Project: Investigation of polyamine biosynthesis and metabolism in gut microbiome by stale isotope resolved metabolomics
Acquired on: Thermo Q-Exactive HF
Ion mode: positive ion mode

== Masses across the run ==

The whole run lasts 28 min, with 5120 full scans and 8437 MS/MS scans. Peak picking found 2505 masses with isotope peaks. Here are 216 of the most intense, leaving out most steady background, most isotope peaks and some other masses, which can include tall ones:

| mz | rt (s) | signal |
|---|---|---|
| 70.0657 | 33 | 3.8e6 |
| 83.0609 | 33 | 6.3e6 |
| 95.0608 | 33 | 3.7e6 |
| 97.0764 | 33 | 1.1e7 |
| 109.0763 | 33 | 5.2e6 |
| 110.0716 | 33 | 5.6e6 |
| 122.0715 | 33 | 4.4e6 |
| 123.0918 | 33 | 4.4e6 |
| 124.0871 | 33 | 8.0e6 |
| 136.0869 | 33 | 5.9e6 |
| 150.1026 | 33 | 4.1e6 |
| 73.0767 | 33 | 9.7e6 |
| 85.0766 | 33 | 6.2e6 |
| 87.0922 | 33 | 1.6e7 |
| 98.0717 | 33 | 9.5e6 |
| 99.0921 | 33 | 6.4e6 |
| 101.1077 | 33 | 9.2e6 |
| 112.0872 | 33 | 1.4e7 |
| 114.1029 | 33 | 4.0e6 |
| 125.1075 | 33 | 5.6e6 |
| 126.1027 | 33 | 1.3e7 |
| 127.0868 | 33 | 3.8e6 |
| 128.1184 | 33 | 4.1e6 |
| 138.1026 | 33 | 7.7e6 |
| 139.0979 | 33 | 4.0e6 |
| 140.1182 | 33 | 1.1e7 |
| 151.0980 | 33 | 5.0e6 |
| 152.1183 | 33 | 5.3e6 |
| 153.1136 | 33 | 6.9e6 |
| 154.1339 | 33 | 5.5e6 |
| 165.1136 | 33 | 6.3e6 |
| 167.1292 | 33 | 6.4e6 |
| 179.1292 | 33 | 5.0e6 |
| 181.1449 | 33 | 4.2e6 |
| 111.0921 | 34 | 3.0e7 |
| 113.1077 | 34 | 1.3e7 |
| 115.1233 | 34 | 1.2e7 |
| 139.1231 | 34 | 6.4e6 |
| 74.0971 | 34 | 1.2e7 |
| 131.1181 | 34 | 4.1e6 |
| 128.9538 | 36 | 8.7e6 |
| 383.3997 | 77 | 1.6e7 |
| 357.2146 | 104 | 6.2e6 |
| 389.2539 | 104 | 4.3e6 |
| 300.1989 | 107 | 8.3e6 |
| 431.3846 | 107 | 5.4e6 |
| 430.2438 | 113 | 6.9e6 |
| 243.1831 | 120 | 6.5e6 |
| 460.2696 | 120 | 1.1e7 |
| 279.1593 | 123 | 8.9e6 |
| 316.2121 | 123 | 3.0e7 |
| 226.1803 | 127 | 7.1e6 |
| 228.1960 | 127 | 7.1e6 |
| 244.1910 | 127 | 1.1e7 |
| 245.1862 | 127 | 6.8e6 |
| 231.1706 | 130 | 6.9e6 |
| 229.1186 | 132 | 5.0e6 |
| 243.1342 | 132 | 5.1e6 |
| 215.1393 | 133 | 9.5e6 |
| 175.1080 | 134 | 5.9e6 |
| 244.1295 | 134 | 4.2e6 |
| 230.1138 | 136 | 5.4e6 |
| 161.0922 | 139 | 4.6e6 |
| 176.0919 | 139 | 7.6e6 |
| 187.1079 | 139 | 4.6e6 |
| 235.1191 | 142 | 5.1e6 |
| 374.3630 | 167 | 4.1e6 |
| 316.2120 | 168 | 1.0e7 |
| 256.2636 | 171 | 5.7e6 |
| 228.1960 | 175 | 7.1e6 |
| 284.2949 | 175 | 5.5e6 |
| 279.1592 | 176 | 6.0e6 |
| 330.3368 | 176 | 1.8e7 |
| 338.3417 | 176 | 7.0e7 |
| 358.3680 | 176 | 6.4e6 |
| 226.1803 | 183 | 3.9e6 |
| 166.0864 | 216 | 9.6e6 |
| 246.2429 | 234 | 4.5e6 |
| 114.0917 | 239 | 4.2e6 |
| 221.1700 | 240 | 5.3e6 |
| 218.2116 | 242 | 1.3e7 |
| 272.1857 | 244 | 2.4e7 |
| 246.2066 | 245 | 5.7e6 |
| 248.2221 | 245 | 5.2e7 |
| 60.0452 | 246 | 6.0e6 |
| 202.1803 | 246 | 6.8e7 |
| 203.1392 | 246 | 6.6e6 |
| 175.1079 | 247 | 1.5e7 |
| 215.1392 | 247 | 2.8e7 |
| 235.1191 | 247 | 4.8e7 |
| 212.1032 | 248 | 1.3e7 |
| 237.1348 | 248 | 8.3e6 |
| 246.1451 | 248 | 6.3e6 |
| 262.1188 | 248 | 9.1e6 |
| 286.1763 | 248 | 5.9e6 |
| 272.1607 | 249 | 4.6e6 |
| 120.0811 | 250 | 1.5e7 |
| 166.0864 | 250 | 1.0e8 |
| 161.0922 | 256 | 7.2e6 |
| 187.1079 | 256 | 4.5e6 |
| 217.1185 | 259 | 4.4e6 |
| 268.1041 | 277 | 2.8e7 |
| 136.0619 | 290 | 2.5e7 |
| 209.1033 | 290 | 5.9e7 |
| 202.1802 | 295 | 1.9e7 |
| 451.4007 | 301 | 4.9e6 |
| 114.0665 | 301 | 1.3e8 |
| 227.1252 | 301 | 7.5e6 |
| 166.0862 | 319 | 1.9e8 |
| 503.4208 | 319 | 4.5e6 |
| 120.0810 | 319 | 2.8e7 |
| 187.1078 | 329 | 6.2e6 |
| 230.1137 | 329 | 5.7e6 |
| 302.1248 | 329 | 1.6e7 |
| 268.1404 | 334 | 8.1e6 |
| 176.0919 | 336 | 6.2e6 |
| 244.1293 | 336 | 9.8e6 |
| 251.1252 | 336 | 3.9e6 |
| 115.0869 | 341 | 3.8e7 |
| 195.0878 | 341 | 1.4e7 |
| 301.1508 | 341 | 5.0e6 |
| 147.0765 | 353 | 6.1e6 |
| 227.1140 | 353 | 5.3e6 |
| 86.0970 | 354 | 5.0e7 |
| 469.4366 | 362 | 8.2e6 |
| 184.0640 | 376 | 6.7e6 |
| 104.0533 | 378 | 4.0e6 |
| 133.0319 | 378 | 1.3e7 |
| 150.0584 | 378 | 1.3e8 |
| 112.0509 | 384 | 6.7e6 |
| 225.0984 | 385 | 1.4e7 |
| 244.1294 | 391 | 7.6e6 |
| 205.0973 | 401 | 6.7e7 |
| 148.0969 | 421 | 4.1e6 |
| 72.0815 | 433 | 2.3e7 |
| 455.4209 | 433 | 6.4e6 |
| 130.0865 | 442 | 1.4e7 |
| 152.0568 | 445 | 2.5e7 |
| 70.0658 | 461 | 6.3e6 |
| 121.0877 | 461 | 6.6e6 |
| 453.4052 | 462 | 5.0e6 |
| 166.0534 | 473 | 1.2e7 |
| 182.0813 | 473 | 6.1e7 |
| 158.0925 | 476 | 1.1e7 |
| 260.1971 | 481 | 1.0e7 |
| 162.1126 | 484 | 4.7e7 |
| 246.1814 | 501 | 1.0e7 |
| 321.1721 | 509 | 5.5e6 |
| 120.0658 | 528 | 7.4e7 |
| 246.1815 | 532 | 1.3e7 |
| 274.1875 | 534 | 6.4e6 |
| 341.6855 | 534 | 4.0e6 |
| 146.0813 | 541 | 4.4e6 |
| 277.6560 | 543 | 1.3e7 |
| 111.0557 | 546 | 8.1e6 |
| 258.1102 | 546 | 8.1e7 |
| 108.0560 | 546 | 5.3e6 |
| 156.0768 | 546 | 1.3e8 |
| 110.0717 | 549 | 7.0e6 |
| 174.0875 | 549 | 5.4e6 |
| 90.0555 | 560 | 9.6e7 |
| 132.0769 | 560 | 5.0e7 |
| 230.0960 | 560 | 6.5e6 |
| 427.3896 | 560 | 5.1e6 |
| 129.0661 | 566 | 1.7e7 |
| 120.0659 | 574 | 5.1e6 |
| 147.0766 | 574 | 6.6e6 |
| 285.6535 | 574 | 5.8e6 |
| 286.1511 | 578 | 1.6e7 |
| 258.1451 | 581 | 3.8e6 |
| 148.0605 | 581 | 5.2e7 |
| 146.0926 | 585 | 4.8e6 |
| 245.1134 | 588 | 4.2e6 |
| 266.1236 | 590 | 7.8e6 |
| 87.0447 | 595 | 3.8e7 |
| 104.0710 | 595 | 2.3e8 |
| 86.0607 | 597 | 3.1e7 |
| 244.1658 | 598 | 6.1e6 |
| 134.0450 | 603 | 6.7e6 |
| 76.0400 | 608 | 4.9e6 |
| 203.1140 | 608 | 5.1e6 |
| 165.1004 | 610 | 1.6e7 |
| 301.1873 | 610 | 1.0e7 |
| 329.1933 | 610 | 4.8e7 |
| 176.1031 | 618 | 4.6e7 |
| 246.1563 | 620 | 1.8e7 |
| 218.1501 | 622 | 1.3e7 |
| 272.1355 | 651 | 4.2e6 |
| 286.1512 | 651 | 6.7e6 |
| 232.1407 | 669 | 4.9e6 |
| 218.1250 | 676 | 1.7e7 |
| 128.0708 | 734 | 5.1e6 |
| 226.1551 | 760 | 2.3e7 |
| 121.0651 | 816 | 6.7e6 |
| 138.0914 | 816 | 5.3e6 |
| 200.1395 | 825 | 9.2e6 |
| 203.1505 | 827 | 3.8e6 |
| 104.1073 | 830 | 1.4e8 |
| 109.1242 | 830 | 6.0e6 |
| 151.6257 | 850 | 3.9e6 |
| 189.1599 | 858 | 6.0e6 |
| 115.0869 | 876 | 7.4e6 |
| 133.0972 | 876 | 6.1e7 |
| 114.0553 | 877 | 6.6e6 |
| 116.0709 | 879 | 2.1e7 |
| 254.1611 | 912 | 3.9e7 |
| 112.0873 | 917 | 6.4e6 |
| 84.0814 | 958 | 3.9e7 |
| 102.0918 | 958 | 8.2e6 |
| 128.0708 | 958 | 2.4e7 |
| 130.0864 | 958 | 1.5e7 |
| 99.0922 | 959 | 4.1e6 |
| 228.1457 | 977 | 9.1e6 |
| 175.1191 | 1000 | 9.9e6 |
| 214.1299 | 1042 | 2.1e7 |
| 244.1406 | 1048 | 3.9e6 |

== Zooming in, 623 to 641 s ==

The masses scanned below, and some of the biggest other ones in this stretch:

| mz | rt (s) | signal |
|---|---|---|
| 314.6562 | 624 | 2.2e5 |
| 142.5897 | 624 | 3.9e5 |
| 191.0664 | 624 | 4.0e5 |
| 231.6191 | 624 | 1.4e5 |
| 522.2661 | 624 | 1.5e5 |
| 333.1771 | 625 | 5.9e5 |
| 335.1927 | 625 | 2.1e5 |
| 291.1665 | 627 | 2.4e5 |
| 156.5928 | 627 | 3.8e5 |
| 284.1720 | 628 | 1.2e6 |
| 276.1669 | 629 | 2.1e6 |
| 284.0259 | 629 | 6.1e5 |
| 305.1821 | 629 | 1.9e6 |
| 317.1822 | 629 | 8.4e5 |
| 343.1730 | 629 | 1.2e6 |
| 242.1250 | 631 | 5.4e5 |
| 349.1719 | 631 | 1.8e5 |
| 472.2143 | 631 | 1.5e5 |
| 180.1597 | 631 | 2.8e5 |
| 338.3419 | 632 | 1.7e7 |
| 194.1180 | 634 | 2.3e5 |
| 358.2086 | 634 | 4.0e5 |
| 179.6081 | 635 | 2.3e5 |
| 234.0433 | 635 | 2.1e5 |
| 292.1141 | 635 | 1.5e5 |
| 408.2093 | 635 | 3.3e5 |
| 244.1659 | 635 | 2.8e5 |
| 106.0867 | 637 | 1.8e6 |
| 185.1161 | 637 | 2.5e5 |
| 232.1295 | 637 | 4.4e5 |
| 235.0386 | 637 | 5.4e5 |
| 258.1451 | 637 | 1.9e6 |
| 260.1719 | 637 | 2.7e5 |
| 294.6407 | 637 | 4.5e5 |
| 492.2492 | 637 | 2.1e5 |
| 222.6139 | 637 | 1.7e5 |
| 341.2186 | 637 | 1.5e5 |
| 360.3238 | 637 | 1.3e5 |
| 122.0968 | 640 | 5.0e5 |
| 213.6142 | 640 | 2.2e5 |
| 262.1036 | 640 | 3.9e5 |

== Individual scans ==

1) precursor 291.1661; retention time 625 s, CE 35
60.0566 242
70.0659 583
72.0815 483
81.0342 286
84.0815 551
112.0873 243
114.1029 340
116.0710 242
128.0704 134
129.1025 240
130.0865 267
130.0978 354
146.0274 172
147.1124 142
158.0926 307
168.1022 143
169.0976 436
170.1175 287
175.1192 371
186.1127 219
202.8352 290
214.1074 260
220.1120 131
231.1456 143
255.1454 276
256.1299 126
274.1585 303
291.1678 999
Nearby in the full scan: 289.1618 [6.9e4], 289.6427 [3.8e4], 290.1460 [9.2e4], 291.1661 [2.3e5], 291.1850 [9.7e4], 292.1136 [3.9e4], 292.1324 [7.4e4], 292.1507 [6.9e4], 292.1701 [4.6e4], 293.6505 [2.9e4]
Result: Neutral losses: H2O + NH3 to 256.1299, 2 H2O to 255.1454, C2H4O2 to 231.1456. Ranked ion formulas (unconfirmed): C11H23N4O5+ 0.81. Top candidate: [M+H]+ of C11H22N4O5. If C11H23N4O5+: fragments: 256.1299 C11H18N3O4+, 255.1454 C11H19N4O3+, 231.1456 C9H19N4O3+, 214.1074 C10H16NO4+, 186.1127 C9H16NO3+, 175.1192 C6H15N4O2+, 170.1175 C9H16NO2+, 169.0976 C8H13N2O2+, 168.1022 C9H14NO2+, 158.0926 C6H12N3O2+, 130.0978 C5H12N3O+, 130.0865 C6H12NO2+, 129.1025 C6H13N2O+, 128.0704 C6H10NO2+, 116.0710 C5H10NO2+, 114.1029 C5H12N3+, 112.0873 C5H10N3+, 84.0815 C5H10N+, 81.0342 C5H5O+, 72.0815 C4H10N+, 70.0659 C4H8N+.

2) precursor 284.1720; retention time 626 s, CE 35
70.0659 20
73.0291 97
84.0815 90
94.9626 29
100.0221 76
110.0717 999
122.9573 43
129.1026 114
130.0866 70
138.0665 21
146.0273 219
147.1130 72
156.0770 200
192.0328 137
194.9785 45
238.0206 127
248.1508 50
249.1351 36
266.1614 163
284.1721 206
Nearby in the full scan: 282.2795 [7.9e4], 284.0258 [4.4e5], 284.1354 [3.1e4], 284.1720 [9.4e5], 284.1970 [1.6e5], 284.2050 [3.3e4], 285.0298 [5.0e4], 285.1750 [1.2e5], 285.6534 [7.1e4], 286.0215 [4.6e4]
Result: C12H22N5O3+; most likely C12H21N5O3 as [M+H]+. No structure assigned. Confidence 0.99. Likely class: Carboxylic acids and derivatives.
Chance of each structure for C12H21N5O3 [M+H]+:
  Histidinyl-Lysine, NCCCCC(NC(=O)C(N)Cc1c[nH]cn1)C(=O)O 35%
  not listed 65%
Assigned peaks:
  m/z 284.1721 C12H22N5O3+ (precursor)
  m/z 266.1614 C12H20N5O2+ loss of H2O
  m/z 248.1508 C12H18N5O+ loss of 2 H2O
  m/z 156.0770 C6H10N3O2+
  m/z 147.1130 C6H15N2O2+
  m/z 130.0866 C6H12NO2+
  m/z 129.1026 C6H13N2O+
  m/z 110.0717 C5H8N3+
  m/z 84.0815 C5H10N+
  m/z 73.0291 C3H5O2+

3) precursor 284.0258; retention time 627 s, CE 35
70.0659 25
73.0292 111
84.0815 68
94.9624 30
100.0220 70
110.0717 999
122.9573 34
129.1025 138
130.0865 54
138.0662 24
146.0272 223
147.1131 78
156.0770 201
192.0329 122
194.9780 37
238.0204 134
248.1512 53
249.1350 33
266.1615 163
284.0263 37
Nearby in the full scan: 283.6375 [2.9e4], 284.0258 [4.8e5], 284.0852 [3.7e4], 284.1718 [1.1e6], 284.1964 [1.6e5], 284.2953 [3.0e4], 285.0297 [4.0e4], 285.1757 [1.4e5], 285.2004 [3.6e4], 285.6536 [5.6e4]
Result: Ranked ion formulas (unconfirmed): C11H11ClN3O2S+ 0.85. Top candidate: [M+H]+ of C11H10ClN3O2S. If C11H11ClN3O2S+: assigned ions: 238.0204 C10H9ClN3S+, 192.0329 C9H7ClN3+, 146.0272 C5H8NO2S+, 110.0717 C5H8N3+, 100.0220 C4H6NS+, 73.0292 C3H5O2+. The spectrum may be mixed.

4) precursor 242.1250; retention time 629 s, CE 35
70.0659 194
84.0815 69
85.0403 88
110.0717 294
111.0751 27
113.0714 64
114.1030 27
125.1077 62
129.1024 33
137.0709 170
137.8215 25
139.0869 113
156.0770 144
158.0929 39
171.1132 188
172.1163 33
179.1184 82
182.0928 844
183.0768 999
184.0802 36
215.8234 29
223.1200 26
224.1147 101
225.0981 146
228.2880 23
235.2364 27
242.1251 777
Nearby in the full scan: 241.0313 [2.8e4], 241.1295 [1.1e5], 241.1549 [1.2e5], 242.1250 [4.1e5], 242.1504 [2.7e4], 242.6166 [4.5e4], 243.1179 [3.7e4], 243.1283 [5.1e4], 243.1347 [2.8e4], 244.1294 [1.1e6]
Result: C9H16N5O3+; most likely C9H15N5O3 as [M+H]+. No structure assigned. Confidence 0.92. Likely class: Carboxylic acids and derivatives.
Assigned peaks:
  m/z 242.1251 C9H16N5O3+ (precursor)
  m/z 225.0981 C9H13N4O3+ loss of NH3
  m/z 224.1147 C9H14N5O2+ loss of H2O
  m/z 183.0768 C8H11N2O3+ loss of CH5N3
  m/z 182.0928 C8H12N3O2+ loss of CH4N2O
  m/z 171.1132 C8H15N2O2+ loss of CHN3O
  m/z 156.0770 C6H10N3O2+ loss of C3H6N2O
  m/z 139.0869 C7H11N2O+
  m/z 137.0709 C7H9N2O+
  m/z 125.1077 C7H13N2+
  m/z 113.0714 C5H9N2O+
  m/z 110.0717 C5H8N3+
  m/z 85.0403 C3H5N2O+
  m/z 84.0815 C5H10N+
  m/z 70.0659 C4H8N+

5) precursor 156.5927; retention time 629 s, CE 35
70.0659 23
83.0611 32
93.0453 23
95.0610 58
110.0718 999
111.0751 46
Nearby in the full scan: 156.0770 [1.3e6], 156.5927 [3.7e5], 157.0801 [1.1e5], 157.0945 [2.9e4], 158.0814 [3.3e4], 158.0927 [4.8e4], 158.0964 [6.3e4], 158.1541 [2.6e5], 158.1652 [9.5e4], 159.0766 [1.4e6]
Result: Unassigned. The spectrum may be mixed.

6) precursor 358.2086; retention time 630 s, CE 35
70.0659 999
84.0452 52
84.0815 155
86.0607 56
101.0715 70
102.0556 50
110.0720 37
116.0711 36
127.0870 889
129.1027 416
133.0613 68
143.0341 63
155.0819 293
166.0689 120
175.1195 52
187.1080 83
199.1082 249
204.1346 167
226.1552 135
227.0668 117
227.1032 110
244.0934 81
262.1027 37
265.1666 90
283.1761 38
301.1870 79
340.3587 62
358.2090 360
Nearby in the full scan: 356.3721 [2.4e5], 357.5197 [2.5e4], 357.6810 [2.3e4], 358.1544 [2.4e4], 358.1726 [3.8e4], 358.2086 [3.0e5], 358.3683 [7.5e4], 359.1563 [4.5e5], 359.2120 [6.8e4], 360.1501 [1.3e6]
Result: C15H28N5O5+; most likely C15H27N5O5 as [M+H]+. No structure assigned. Confidence 0.93. Likely class: Polypeptides.
Assigned peaks:
  m/z 358.2090 C15H28N5O5+ (precursor)
  m/z 265.1666 C13H21N4O2+ loss of C2H7NO3
  m/z 244.0934 C9H14N3O5+
  m/z 227.1032 C10H15N2O4+
  m/z 227.0668 C9H11N2O5+
  m/z 226.1552 C11H20N3O2+
  m/z 204.1346 C8H18N3O3+
  m/z 199.1082 C9H15N2O3+
  m/z 187.1080 C8H15N2O3+
  m/z 175.1195 C6H15N4O2+
  m/z 155.0819 C7H11N2O2+
  m/z 143.0341 C6H7O4+
  m/z 133.0613 C4H9N2O3+
  m/z 129.1027 C6H13N2O+
  m/z 127.0870 C6H11N2O+
  m/z 102.0556 C4H8NO2+
  m/z 101.0715 C4H9N2O+
  m/z 86.0607 C4H8NO+
  m/z 84.0815 C5H10N+
  m/z 84.0452 C4H6NO+
  m/z 70.0659 C4H8N+

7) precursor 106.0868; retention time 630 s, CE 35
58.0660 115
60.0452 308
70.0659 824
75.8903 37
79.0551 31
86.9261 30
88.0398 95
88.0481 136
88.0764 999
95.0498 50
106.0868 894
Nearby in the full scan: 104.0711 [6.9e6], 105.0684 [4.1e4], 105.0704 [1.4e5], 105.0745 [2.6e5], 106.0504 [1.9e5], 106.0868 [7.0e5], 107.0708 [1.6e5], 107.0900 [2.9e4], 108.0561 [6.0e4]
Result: [M+H]+ of C4H11NO2; probably Diethanolamine, OCCNCCO or a near isomer. Confidence 0.85. Likely class: Organonitrogen compounds.
Chance of each structure for C4H11NO2 [M+H]+:
  Diethanolamine, OCCNCCO 45%
  not listed 55%
Assigned peaks:
  m/z 106.0868 C4H12NO2+ (precursor)
  m/z 88.0764 C4H10NO+ loss of H2O
  m/z 70.0659 C4H8N+ loss of 2 H2O
  m/z 60.0452 C2H6NO+ loss of C2H6O
  m/z 58.0660 C3H8N+ loss of CH4O2

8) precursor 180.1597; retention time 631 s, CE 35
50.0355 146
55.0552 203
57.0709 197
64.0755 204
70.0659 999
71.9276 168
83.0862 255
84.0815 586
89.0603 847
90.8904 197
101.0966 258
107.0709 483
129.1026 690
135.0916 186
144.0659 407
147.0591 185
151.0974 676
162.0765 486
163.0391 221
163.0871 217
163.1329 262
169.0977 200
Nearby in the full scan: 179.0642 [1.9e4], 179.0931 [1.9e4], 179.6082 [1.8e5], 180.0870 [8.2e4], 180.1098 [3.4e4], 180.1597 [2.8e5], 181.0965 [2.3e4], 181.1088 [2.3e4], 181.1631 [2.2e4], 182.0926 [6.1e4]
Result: Tentative composition C8H22NO3+. Confidence 0.79. The spectrum may be mixed.
Assigned peaks:
  m/z 163.1329 C8H19O3+ loss of NH3
  m/z 107.0709 C4H11O3+ loss of C4H11N
  m/z 101.0966 C6H13O+
  m/z 89.0603 C4H9O2+
  m/z 84.0815 C5H10N+
  m/z 83.0862 C6H11+
  m/z 70.0659 C4H8N+
  m/z 57.0709 C4H9+
  m/z 55.0552 C4H7+

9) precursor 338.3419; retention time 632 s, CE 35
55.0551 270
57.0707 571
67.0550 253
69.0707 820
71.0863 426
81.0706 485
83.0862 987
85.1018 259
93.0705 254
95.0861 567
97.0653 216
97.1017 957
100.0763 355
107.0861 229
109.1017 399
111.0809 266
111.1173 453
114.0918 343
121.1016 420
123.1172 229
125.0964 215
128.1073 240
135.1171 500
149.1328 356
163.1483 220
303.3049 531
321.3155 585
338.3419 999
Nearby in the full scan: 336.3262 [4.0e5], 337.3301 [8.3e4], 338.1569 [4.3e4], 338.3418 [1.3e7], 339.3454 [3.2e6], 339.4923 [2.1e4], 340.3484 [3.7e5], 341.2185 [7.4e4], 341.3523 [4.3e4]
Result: C22H44NO+; most likely C22H43NO as [M+H]+. No structure assigned. Confidence 0.96.
Assigned peaks:
  m/z 338.3419 C22H44NO+ (precursor)
  m/z 321.3155 C22H41O+ loss of NH3
  m/z 303.3049 C22H39+ loss of H2O + NH3
  m/z 163.1483 C12H19+
  m/z 149.1328 C11H17+
  m/z 135.1171 C10H15+
  m/z 128.1073 C7H14NO+
  m/z 125.0964 C8H13O+
  m/z 123.1172 C9H15+
  m/z 121.1016 C9H13+
  m/z 114.0918 C6H12NO+
  m/z 111.1173 C8H15+
  m/z 111.0809 C7H11O+
  m/z 109.1017 C8H13+
  m/z 107.0861 C8H11+
  m/z 100.0763 C5H10NO+
  m/z 97.1017 C7H13+
  m/z 97.0653 C6H9O+
  m/z 95.0861 C7H11+
  m/z 93.0705 C7H9+
  m/z 85.1018 C6H13+
  m/z 83.0862 C6H11+
  m/z 81.0706 C6H9+
  m/z 71.0863 C5H11+
  m/z 69.0707 C5H9+
  m/z 67.0550 C5H7+
  m/z 57.0707 C4H9+
  m/z 55.0551 C4H7+

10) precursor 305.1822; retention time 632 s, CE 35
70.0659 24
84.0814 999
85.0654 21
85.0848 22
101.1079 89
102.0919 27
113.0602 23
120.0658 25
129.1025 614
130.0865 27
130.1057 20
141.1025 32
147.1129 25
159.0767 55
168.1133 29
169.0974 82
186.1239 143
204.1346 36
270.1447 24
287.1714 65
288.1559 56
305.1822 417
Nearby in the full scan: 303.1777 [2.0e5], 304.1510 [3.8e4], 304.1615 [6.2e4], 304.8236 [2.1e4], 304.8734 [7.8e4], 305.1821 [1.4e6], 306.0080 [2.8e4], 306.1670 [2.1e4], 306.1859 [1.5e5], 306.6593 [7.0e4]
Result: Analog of Lysyl-serine (NCCCCC(N)C(=O)NC(CO)C(=O)O); mass difference +71.0371, +C3H5NO. Likely C12H24N4O5, observed as [M+H]+. The scaffold is a hypothesis.
Assigned peaks:
  m/z 305.1822 C12H25N4O5+ (precursor)
  m/z 288.1559 C12H22N3O5+ loss of NH3
  m/z 147.1129 C6H15N2O2+
  m/z 130.0865 C6H12NO2+
  m/z 129.1025 C6H13N2O+
  m/z 102.0919 C5H12NO+
  m/z 101.1079 C5H13N2+
  m/z 85.0654 C5H9O+
  m/z 84.0814 C5H10N+

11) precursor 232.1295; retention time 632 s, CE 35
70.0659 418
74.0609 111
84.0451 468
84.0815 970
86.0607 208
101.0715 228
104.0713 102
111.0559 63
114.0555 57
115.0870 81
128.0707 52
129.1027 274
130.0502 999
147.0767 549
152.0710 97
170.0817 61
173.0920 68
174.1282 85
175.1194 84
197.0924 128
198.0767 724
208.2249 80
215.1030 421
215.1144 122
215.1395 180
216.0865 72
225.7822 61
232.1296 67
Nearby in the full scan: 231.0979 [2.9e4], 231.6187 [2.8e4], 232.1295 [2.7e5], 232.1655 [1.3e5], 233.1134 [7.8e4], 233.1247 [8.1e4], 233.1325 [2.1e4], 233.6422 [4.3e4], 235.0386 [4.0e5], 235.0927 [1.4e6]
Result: C9H18N3O4+; most likely C9H17N3O4 as [M+H]+. No structure assigned. Confidence 0.96. Likely class: Carboxylic acids and derivatives.
Assigned peaks:
  m/z 232.1296 C9H18N3O4+ (precursor)
  m/z 215.1030 C9H15N2O4+ loss of NH3
  m/z 197.0924 C9H13N2O3+ loss of H2O + NH3
  m/z 173.0920 C7H13N2O3+ loss of C2H5NO
  m/z 170.0817 C8H12NO3+ loss of CH6N2O
  m/z 152.0710 C8H10NO2+
  m/z 147.0767 C5H11N2O3+ loss of C4H7NO
  m/z 130.0502 C5H8NO3+
  m/z 129.1027 C6H13N2O+
  m/z 128.0707 C6H10NO2+
  m/z 115.0870 C5H11N2O+
  m/z 114.0555 C5H8NO2+
  m/z 111.0559 C5H7N2O+
  m/z 104.0713 C4H10NO2+
  m/z 101.0715 C4H9N2O+
  m/z 86.0607 C4H8NO+
  m/z 84.0815 C5H10N+
  m/z 84.0451 C4H6NO+
  m/z 74.0609 C3H8NO+
  m/z 70.0659 C4H8N+

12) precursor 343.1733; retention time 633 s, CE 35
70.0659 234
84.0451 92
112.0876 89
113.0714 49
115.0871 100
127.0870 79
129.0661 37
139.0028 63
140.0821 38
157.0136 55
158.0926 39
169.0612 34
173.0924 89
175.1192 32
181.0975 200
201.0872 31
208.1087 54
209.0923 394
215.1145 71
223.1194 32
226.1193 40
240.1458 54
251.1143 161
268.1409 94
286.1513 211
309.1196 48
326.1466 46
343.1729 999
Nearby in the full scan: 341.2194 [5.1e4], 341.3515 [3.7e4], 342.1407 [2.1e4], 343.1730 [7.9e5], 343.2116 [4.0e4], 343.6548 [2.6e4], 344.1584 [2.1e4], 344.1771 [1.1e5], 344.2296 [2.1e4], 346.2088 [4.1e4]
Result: C13H23N6O5+; most likely C13H22N6O5 as [M+H]+. No structure assigned. Confidence 0.81.
Assigned peaks:
  m/z 343.1729 C13H23N6O5+ (precursor)
  m/z 326.1466 C13H20N5O5+ loss of NH3
  m/z 286.1513 C11H20N5O4+ loss of C2H3NO
  m/z 268.1409 C11H18N5O3+ loss of C2H5NO2
  m/z 251.1143 C11H15N4O3+ loss of C2H8N2O2
  m/z 240.1458 C10H18N5O2+
  m/z 226.1193 C10H16N3O3+
  m/z 223.1194 C10H15N4O2+
  m/z 215.1145 C8H15N4O3+
  m/z 209.0923 C10H13N2O3+
  m/z 208.1087 C10H14N3O2+
  m/z 201.0872 C8H13N2O4+
  m/z 181.0975 C9H13N2O2+
  m/z 175.1192 C6H15N4O2+
  m/z 173.0924 C7H13N2O3+
  m/z 169.0612 C7H9N2O3+
  m/z 158.0926 C6H12N3O2+
  m/z 157.0136 C6H5O5+
  m/z 140.0821 C6H10N3O+
  m/z 129.0661 C5H9N2O2+
  m/z 127.0870 C6H11N2O+
  m/z 115.0871 C5H11N2O+
  m/z 113.0714 C5H9N2O+
  m/z 112.0876 C5H10N3+
  m/z 84.0451 C4H6NO+
  m/z 70.0659 C4H8N+

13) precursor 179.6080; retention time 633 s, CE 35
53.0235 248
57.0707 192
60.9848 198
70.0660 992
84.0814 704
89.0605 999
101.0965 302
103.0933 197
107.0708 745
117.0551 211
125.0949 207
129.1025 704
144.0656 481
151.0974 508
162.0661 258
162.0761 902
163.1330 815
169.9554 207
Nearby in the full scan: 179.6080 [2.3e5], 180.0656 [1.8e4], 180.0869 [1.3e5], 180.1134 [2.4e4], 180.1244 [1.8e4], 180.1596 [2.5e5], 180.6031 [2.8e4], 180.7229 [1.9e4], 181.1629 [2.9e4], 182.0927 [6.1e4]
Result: No annotation. The spectrum may be mixed.

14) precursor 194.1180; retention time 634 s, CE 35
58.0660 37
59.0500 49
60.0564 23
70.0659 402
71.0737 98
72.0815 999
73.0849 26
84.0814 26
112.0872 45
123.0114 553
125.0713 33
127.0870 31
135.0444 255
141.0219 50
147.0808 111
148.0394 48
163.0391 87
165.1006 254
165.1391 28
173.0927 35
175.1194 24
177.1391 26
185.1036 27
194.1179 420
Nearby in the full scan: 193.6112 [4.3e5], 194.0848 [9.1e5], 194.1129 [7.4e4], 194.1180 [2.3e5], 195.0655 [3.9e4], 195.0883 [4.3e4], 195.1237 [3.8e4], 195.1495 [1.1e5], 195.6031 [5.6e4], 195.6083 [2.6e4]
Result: Composition C11H16NO2+; not identified further. Confidence 0.99.
Chance of each structure for C11H15NO2 [M+H]+:
  3,4-Methylenedioxy-N-methylamphetamine (MDMA), CNC(C)Cc1ccc2c(c1)OCO2 27%
  1,3-Benzodioxolylbutanamine, CCC(N)Cc1ccc2c(c1)OCO2 6%
  not listed 67%
Assigned peaks:
  m/z 194.1179 C11H16NO2+ (precursor)
  m/z 147.0808 C10H11O+ loss of CH5NO
  m/z 135.0444 C8H7O2+ loss of C3H9N
  m/z 72.0815 C4H10N+
  m/z 70.0659 C4H8N+
  m/z 59.0500 C3H7O+

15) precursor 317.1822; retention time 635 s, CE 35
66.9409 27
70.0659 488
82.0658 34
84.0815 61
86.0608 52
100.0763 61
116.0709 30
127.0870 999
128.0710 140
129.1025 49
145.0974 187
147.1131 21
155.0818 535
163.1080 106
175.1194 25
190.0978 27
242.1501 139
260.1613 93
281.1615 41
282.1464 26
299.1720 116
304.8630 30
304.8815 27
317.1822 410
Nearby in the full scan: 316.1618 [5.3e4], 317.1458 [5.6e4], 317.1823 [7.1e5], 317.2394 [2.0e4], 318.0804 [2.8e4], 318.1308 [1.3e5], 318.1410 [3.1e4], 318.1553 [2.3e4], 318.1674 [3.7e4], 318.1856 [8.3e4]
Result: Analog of H-Gly-Pro-Gly-NH2 (NCC(=O)N1CCCC1C(=O)NCC(N)=O); mass difference +88.0524, +C4H8O2. Ion C13H25N4O5+, neutral C13H24N4O5. The formula is firmer than the structure.
Assigned peaks:
  m/z 317.1822 C13H25N4O5+ (precursor)
  m/z 299.1720 C13H23N4O4+ loss of H2O
  m/z 260.1613 C11H22N3O4+ loss of C2H3NO
  m/z 163.1080 C6H15N2O3+
  m/z 155.0818 C7H11N2O2+
  m/z 128.0710 C6H10NO2+
  m/z 127.0870 C6H11N2O+
  m/z 70.0659 C4H8N+

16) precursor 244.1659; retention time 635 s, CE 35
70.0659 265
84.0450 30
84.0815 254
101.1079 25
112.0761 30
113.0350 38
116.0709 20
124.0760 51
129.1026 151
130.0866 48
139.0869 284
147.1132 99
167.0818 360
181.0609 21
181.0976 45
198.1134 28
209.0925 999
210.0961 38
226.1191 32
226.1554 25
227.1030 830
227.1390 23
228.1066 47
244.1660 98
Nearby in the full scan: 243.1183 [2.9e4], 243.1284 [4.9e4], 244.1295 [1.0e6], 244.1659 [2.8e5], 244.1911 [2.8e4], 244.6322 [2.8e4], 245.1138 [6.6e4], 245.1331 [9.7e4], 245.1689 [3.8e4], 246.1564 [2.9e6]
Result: Tentative composition C11H22N3O3+. This spectrum alone may not be enough to confirm it. The spectrum may be mixed.

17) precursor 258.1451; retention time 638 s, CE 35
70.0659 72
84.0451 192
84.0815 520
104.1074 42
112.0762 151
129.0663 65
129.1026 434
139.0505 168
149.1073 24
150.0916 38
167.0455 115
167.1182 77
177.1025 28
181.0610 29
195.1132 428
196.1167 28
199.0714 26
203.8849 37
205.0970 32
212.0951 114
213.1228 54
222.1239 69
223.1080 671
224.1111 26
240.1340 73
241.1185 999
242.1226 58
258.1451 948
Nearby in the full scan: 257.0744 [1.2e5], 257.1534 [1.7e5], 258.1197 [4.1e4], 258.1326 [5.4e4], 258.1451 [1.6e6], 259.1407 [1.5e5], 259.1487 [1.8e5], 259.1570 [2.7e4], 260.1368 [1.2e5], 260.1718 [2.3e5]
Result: Composition C11H20N3O4+; not identified further. Confidence 0.99. Likely class: Carboxylic acids and derivatives.
Assigned peaks:
  m/z 258.1451 C11H20N3O4+ (precursor)
  m/z 241.1185 C11H17N2O4+ loss of NH3
  m/z 223.1080 C11H15N2O3+ loss of H2O + NH3
  m/z 222.1239 C11H16N3O2+ loss of 2 H2O
  m/z 195.1132 C10H15N2O2+ loss of CH5NO2
  m/z 167.1182 C9H15N2O+ loss of C2H5NO3
  m/z 139.0505 C6H7N2O2+
  m/z 129.1026 C6H13N2O+
  m/z 129.0663 C5H9N2O2+
  m/z 112.0762 C6H10NO+
  m/z 104.1074 C5H14NO+
  m/z 84.0815 C5H10N+
  m/z 84.0451 C4H6NO+
  m/z 70.0659 C4H8N+

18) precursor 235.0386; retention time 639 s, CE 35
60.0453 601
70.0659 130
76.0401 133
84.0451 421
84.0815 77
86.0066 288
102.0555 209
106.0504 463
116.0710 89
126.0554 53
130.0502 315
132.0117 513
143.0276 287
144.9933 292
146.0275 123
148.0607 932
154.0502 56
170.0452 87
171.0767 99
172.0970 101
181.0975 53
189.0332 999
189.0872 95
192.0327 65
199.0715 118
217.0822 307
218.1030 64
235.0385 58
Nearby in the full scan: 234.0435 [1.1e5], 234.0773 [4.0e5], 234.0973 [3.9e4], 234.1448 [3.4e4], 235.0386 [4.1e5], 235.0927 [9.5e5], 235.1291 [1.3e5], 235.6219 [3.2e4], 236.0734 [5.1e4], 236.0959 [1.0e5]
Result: C7H11N2O5S+; most likely C7H10N2O5S as [M+H]+. No structure assigned. Confidence 0.99. Likely class: Carboxylic acids and derivatives.
Chance of each structure for C7H10N2O5S [M+H]+:
  O=C(O)CNC(=O)C1CSC(C(=O)O)N1 (in silico) 13%
  O=C1NC(C(=O)NC(CO)C(=O)O)CS1 4%
  not listed 83%
Assigned peaks:
  m/z 235.0385 C7H11N2O5S+ (precursor)
  m/z 192.0327 C6H10NO4S+ loss of HNCO
  m/z 189.0332 C6H9N2O3S+ loss of CH2O2
  m/z 171.0767 C7H11N2O3+ loss of O2S
  m/z 170.0452 C7H8NO4+ loss of H3NOS
  m/z 154.0502 C7H8NO3+ loss of H3NO2S
  m/z 148.0607 C5H10NO4+ loss of C2HNOS
  m/z 146.0275 C5H8NO2S+ loss of C2H3NO3
  m/z 143.0276 C5H7N2OS+ loss of C2H4O4
  m/z 132.0117 C4H6NO2S+
  m/z 130.0502 C5H8NO3+
  m/z 126.0554 C6H8NO2+
  m/z 116.0710 C5H10NO2+
  m/z 106.0504 C3H8NO3+
  m/z 102.0555 C4H8NO2+
  m/z 86.0066 C3H4NS+
  m/z 84.0815 C5H10N+
  m/z 84.0451 C4H6NO+
  m/z 76.0401 C2H6NO2+
  m/z 70.0659 C4H8N+
  m/z 60.0453 C2H6NO+

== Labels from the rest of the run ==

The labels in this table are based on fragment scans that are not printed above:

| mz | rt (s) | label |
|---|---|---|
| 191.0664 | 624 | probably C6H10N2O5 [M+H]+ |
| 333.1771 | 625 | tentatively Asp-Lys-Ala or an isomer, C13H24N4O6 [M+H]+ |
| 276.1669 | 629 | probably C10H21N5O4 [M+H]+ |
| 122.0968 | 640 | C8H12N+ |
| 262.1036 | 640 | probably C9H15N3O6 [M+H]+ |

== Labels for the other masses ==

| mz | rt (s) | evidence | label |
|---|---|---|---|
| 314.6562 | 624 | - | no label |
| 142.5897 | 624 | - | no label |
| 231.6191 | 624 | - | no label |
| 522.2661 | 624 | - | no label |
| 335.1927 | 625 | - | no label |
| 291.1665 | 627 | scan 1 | no label |
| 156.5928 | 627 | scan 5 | no label |
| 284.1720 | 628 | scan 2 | probably C12H21N5O3 [M+H]+ |
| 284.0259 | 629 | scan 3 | no label |
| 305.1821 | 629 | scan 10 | probably C12H24N4O5 [M+H]+ |
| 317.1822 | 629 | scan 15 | C13H25N4O5+ |
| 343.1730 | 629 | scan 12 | probably C13H22N6O5 [M+H]+ |
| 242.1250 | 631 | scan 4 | probably C9H15N5O3 [M+H]+ |
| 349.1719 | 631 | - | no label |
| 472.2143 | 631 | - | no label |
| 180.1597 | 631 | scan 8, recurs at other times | tentatively C8H22NO3+ (the spectrum may be mixed) (perhaps background, or a peak's tail) |
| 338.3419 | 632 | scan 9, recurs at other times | probably C22H43NO [M+H]+ (perhaps background, or a peak's tail) |
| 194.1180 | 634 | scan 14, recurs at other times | C11H16NO2+ (perhaps background, or a peak's tail) |
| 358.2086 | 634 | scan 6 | probably C15H27N5O5 [M+H]+ |
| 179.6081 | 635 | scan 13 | no label |
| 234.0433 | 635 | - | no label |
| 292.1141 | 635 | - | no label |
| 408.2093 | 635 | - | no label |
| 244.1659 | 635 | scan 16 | tentatively C11H22N3O3+ (the spectrum may be mixed) |
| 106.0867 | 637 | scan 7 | likely Diethanolamine or an isomer, C4H11NO2 [M+H]+, usually a lab contaminant |
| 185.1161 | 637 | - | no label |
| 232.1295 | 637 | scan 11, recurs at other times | probably C9H17N3O4 [M+H]+ (perhaps background, or a peak's tail) |
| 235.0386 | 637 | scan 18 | probably C7H10N2O5S [M+H]+ |
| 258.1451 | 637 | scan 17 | C11H20N3O4+ |
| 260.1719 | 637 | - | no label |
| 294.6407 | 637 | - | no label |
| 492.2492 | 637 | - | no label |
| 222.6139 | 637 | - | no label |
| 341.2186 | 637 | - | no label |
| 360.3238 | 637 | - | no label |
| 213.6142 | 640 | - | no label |